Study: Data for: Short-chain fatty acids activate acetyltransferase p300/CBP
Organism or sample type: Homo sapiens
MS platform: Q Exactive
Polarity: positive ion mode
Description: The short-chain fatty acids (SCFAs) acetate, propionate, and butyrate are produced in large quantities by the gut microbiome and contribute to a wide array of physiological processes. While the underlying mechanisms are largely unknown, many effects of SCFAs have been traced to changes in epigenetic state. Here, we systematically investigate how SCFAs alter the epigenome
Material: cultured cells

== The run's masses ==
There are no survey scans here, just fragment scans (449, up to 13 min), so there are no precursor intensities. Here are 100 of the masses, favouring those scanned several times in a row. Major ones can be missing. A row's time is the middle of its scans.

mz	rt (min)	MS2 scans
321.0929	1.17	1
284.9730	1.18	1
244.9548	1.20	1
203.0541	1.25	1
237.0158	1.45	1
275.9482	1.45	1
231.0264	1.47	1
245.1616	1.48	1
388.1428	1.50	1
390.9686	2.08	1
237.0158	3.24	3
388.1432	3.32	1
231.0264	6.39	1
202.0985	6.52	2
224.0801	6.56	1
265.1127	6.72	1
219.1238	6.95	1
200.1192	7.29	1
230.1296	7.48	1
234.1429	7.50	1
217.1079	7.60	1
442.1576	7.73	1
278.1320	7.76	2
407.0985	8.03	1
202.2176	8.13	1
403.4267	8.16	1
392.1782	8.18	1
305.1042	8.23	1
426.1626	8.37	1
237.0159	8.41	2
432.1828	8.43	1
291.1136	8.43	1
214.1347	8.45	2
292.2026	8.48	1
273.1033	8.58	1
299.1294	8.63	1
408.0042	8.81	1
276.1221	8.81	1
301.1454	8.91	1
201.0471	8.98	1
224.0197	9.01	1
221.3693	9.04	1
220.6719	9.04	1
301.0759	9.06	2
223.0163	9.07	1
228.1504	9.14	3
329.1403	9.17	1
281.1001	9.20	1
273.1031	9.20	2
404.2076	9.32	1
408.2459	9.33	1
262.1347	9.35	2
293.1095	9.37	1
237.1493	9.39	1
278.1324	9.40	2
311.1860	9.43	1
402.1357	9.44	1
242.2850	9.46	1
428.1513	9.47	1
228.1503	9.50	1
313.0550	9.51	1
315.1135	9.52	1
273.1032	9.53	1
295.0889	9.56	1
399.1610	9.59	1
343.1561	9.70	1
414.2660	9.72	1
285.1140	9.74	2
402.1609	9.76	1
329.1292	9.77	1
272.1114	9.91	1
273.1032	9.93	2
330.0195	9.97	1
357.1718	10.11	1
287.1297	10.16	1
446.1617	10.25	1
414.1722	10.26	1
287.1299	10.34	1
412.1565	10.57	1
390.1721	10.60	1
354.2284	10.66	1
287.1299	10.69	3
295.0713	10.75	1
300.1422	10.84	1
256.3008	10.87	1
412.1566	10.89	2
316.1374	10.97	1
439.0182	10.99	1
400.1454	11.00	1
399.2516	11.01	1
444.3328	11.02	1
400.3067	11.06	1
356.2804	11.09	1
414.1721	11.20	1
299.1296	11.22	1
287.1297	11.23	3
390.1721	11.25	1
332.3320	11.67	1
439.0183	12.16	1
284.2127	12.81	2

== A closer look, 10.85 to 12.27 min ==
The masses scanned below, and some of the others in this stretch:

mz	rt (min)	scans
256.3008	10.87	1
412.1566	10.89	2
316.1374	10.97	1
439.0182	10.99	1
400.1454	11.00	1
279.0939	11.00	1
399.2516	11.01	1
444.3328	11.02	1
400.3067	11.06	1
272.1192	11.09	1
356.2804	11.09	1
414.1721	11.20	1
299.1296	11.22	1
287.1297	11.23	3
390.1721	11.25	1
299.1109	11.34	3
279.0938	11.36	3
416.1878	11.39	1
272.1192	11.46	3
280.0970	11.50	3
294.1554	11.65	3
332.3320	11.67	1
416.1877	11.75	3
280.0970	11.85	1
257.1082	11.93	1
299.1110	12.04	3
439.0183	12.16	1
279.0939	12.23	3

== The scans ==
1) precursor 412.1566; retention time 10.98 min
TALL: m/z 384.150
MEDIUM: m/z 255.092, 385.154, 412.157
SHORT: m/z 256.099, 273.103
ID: Formula candidates: C20H28Cl2N3O2+ 0.20.

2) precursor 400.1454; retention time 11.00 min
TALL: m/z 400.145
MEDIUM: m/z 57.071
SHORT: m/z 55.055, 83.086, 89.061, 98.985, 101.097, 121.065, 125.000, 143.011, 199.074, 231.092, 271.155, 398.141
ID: By mass alone: 121.065 C8H9O+, 101.097 C6H13O+.

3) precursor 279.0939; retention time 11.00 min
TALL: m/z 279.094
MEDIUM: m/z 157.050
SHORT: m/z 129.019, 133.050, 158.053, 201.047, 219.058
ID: Ion formula probably C18H16OP+.

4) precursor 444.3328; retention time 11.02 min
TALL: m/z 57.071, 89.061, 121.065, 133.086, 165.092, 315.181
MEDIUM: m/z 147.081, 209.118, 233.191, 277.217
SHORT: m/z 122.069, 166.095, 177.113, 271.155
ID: Likely CC(C)(C)CC(C)(C)c1ccc(OCCOCCOCCOCCOCCO)cc1 (C24H42O6, [M+NH4]+). Class: Benzene and substituted derivatives.
Possible structures for C24H42O6 [M+NH4]+ (probability): 0.76 CC(C)(C)CC(C)(C)c1ccc(OCCOCCOCCOCCOCCO)cc1; 0.24 other
Annotated peaks: 57.071 C4H9+ (piece *C(C)(C)C); 121.065 C8H9O+; 147.081 C10H11O+; 165.092 C10H13O2+; 209.118 C12H17O3+; 233.191 C16H25O+ (piece *CCOc1ccc(C(C)(C)CC(C)(C)C)cc1); 271.155 C14H23O5+; 315.181 C16H27O6+ (piece *c1ccc(OCCOCCOCCOCCOCCO)cc1)

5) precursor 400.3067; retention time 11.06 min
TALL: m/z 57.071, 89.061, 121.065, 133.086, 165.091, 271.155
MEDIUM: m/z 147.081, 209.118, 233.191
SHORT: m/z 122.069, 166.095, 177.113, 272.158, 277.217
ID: Likely Triton X-45(n=4), CC(C)(C)CC(C)(C)c1ccc(OCCOCCOCCOCCO)cc1 (C22H38O5, [M+NH4]+). Class: Benzene and substituted derivatives.
Possible structures for C22H38O5 [M+NH4]+ (probability): 0.78 Triton X-45(n=4), CC(C)(C)CC(C)(C)c1ccc(OCCOCCOCCOCCO)cc1; 0.22 other
Annotated peaks: 57.071 C4H9+ (piece *C(C)(C)C); 121.065 C8H9O+; 147.081 C10H11O+; 165.091 C10H13O2+; 209.118 C12H17O3+; 271.155 C14H23O5+ (piece *c1ccc(OCCOCCOCCOCCO)cc1)

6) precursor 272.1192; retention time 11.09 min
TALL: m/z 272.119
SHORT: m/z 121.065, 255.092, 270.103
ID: Composition C18H14N3+; not identified further. This scan alone may not settle the call.

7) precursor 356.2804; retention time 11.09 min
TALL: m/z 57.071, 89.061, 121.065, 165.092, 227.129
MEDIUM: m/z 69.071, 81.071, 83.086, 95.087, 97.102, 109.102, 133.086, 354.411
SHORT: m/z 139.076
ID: C20H38NO4+; most likely C20H34O4 as [M+NH4]+. No structure assigned.
Possible structures for C20H34O4 [M+NH4]+ (probability): 0.44 CC(C)(C)CC(C)(C)c1ccc(OCCOCCOCCO)cc1; 0.06 2-[2-[2-(2,6-ditert-butylphenoxy)ethoxy]ethoxy]ethanol, CC(C)(C)c1cccc(C(C)(C)C)c1OCCOCCOCCO; 0.50 other
Annotated peaks: 57.071 C4H9+; 69.071 C5H9+; 81.071 C6H9+; 83.086 C6H11+; 95.087 C7H11+; 97.102 C7H13+; 109.102 C8H13+; 121.065 C8H9O+; 139.076 C8H11O2+; 165.092 C10H13O2+; 227.129 C12H19O4+

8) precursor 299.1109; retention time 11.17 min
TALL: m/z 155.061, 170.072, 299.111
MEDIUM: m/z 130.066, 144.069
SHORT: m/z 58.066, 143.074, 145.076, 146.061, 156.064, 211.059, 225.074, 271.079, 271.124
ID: Ion formula probably C12H20NaO7+.

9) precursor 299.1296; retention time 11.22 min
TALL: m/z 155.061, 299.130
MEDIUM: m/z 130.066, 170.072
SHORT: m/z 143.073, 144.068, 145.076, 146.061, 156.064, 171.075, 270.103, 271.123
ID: By mass alone: 145.076 C9H9N2+, 130.066 C9H8N+. Formula candidates: C11H19N6O2S+ 0.28.

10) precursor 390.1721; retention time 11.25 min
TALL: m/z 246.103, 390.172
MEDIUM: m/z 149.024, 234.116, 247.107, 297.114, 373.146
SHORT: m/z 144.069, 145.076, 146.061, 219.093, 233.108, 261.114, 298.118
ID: Ion formula probably C25H20N5+.
Annotated peaks: 234.116 C16H14N2+•; 246.103 C16H12N3+; 261.114 C16H13N4+; 297.114 C19H13N4+ (C6H7N lost); 373.146 C25H17N4+ (NH3 lost); 390.172 C25H20N5+ precursor

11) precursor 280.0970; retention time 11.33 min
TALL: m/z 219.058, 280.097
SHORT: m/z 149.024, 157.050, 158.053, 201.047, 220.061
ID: Ion formula probably C18H16OP+. The selected precursor is its M+1 isotope peak.

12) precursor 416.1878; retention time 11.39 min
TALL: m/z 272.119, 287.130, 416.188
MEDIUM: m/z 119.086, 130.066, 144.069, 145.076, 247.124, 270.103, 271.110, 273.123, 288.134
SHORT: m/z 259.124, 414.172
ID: By mass alone: 145.076 C9H9N2+, 130.066 C9H8N+, 119.086 C9H11+. Commonly read as 130.066 (indole methylene), though other structures fit. Formula candidates: C27H22N5+ 0.10.

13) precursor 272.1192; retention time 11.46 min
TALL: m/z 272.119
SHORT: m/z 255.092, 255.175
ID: Composition C18H14N3+; not identified further. This scan alone may not settle the call.

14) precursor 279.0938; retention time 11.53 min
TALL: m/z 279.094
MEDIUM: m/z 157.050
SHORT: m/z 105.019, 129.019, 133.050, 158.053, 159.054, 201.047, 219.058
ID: Ion formula probably C18H16OP+.

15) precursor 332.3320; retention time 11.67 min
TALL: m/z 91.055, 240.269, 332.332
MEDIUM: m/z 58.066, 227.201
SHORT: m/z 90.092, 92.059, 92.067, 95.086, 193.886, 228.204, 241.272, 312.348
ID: Tentatively Benzyl-dimethyl-tetradecylammonium, CCCCCCCCCCCCCC[N+](C)(C)Cc1ccccc1 or a related isomer (C23H42N, [M]+). The call may need more than this one scan.
Annotated peaks: 58.066 C3H8N+; 91.055 C7H7+; 240.269 C16H34N+ (C7H8 lost); 332.332 C23H42N+ precursor

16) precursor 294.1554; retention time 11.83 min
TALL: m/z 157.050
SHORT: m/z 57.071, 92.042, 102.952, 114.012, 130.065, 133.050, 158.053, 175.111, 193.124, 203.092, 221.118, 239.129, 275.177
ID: Likely Triethyl citrate, CCOC(=O)CC(O)(CC(=O)OCC)C(=O)OCC (C12H20O7, [M+NH4]+). Class: Carboxylic acids and derivatives.
Possible structures for C12H20O7 [M+NH4]+ (probability): 0.87 Triethyl citrate, CCOC(=O)CC(O)(CC(=O)OCC)C(=O)OCC; 0.13 other
Annotated peaks: 57.071 C4H9+; 133.050 C5H9O4+

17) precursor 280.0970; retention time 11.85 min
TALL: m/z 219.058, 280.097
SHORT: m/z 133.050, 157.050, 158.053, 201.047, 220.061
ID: Ion formula probably C18H16OP+. The selected precursor is its M+1 isotope peak.

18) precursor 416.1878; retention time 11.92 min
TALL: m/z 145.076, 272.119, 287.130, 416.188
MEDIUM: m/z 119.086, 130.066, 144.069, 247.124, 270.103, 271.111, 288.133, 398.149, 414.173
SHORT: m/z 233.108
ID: By mass alone: 145.076 C9H9N2+, 130.066 C9H8N+, 119.086 C9H11+. Commonly read as 130.066 (indole methylene), though other structures fit.

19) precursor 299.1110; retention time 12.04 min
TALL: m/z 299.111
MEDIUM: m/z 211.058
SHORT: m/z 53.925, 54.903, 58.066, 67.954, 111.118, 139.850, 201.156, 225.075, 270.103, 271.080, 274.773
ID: Likely Triethyl citrate, CCOC(=O)CC(O)(CC(=O)OCC)C(=O)OCC (C12H20O7, [M+Na]+). Class: Carboxylic acids and derivatives.
Possible structures for C12H20O7 [M+Na]+ (probability): 0.89 Triethyl citrate, CCOC(=O)CC(O)(CC(=O)OCC)C(=O)OCC; 0.11 other
Annotated peaks: 111.118 C8H15+; 211.058 C8H12NaO5+ (C4H8O2 lost); 225.075 C9H14NaO5+ (C3H6O2 lost); 271.080 C10H16NaO7+ (C2H4 lost); 299.111 C12H20NaO7+ precursor

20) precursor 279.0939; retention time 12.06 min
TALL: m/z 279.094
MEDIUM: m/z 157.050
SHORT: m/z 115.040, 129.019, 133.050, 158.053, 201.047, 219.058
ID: Ion formula probably C18H16OP+.

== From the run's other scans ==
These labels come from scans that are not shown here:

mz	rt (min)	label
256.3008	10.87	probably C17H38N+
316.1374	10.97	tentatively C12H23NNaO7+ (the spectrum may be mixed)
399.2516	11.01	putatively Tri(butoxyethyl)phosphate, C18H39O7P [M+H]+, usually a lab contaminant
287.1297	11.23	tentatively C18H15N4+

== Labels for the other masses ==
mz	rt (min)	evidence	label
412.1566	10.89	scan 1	unlabelled
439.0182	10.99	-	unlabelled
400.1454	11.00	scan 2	unlabelled
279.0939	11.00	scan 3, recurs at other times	tentatively C18H16OP+ (perhaps background, or a peak's tail)
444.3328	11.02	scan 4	likely CC(C)(C)CC(C)(C)c1ccc(OCCOCCOCCOCCOCCO)cc1, C24H42O6 [M+NH4]+, usually a lab contaminant
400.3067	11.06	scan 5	likely Triton X-45(n=4), C22H38O5 [M+NH4]+, usually a lab contaminant
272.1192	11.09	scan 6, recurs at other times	probably C18H14N3+ (perhaps background, or a peak's tail)
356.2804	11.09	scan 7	probably C20H34O4 [M+NH4]+
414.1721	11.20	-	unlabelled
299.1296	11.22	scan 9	unlabelled
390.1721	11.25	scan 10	tentatively C25H20N5+
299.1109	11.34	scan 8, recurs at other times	tentatively C12H20NaO7+ (perhaps background, or a peak's tail)
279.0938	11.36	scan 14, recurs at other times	tentatively C18H16OP+ (perhaps background, or a peak's tail)
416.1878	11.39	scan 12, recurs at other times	unlabelled (perhaps background, or a peak's tail)
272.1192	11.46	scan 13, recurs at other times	probably C18H14N3+ (perhaps background, or a peak's tail)
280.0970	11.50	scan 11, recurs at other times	perhaps an isotope peak of C18H16OP+ (perhaps background, or a peak's tail)
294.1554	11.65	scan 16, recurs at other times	likely Triethyl citrate, C12H20O7 [M+NH4]+, usually a lab contaminant (perhaps background, or a peak's tail)
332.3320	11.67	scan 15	tentatively Benzyl-dimethyl-tetradecylammonium or an isomer, C23H42N [M]+, usually a lab contaminant
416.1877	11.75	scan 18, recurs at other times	unlabelled (perhaps background, or a peak's tail)
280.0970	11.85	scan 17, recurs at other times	perhaps an isotope peak of C18H16OP+ (perhaps background, or a peak's tail)
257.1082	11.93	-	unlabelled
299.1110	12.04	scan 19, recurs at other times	likely Triethyl citrate, C12H20O7 [M+Na]+, usually a lab contaminant (perhaps background, or a peak's tail)
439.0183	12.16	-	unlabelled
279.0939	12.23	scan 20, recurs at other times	tentatively C18H16OP+ (perhaps background, or a peak's tail)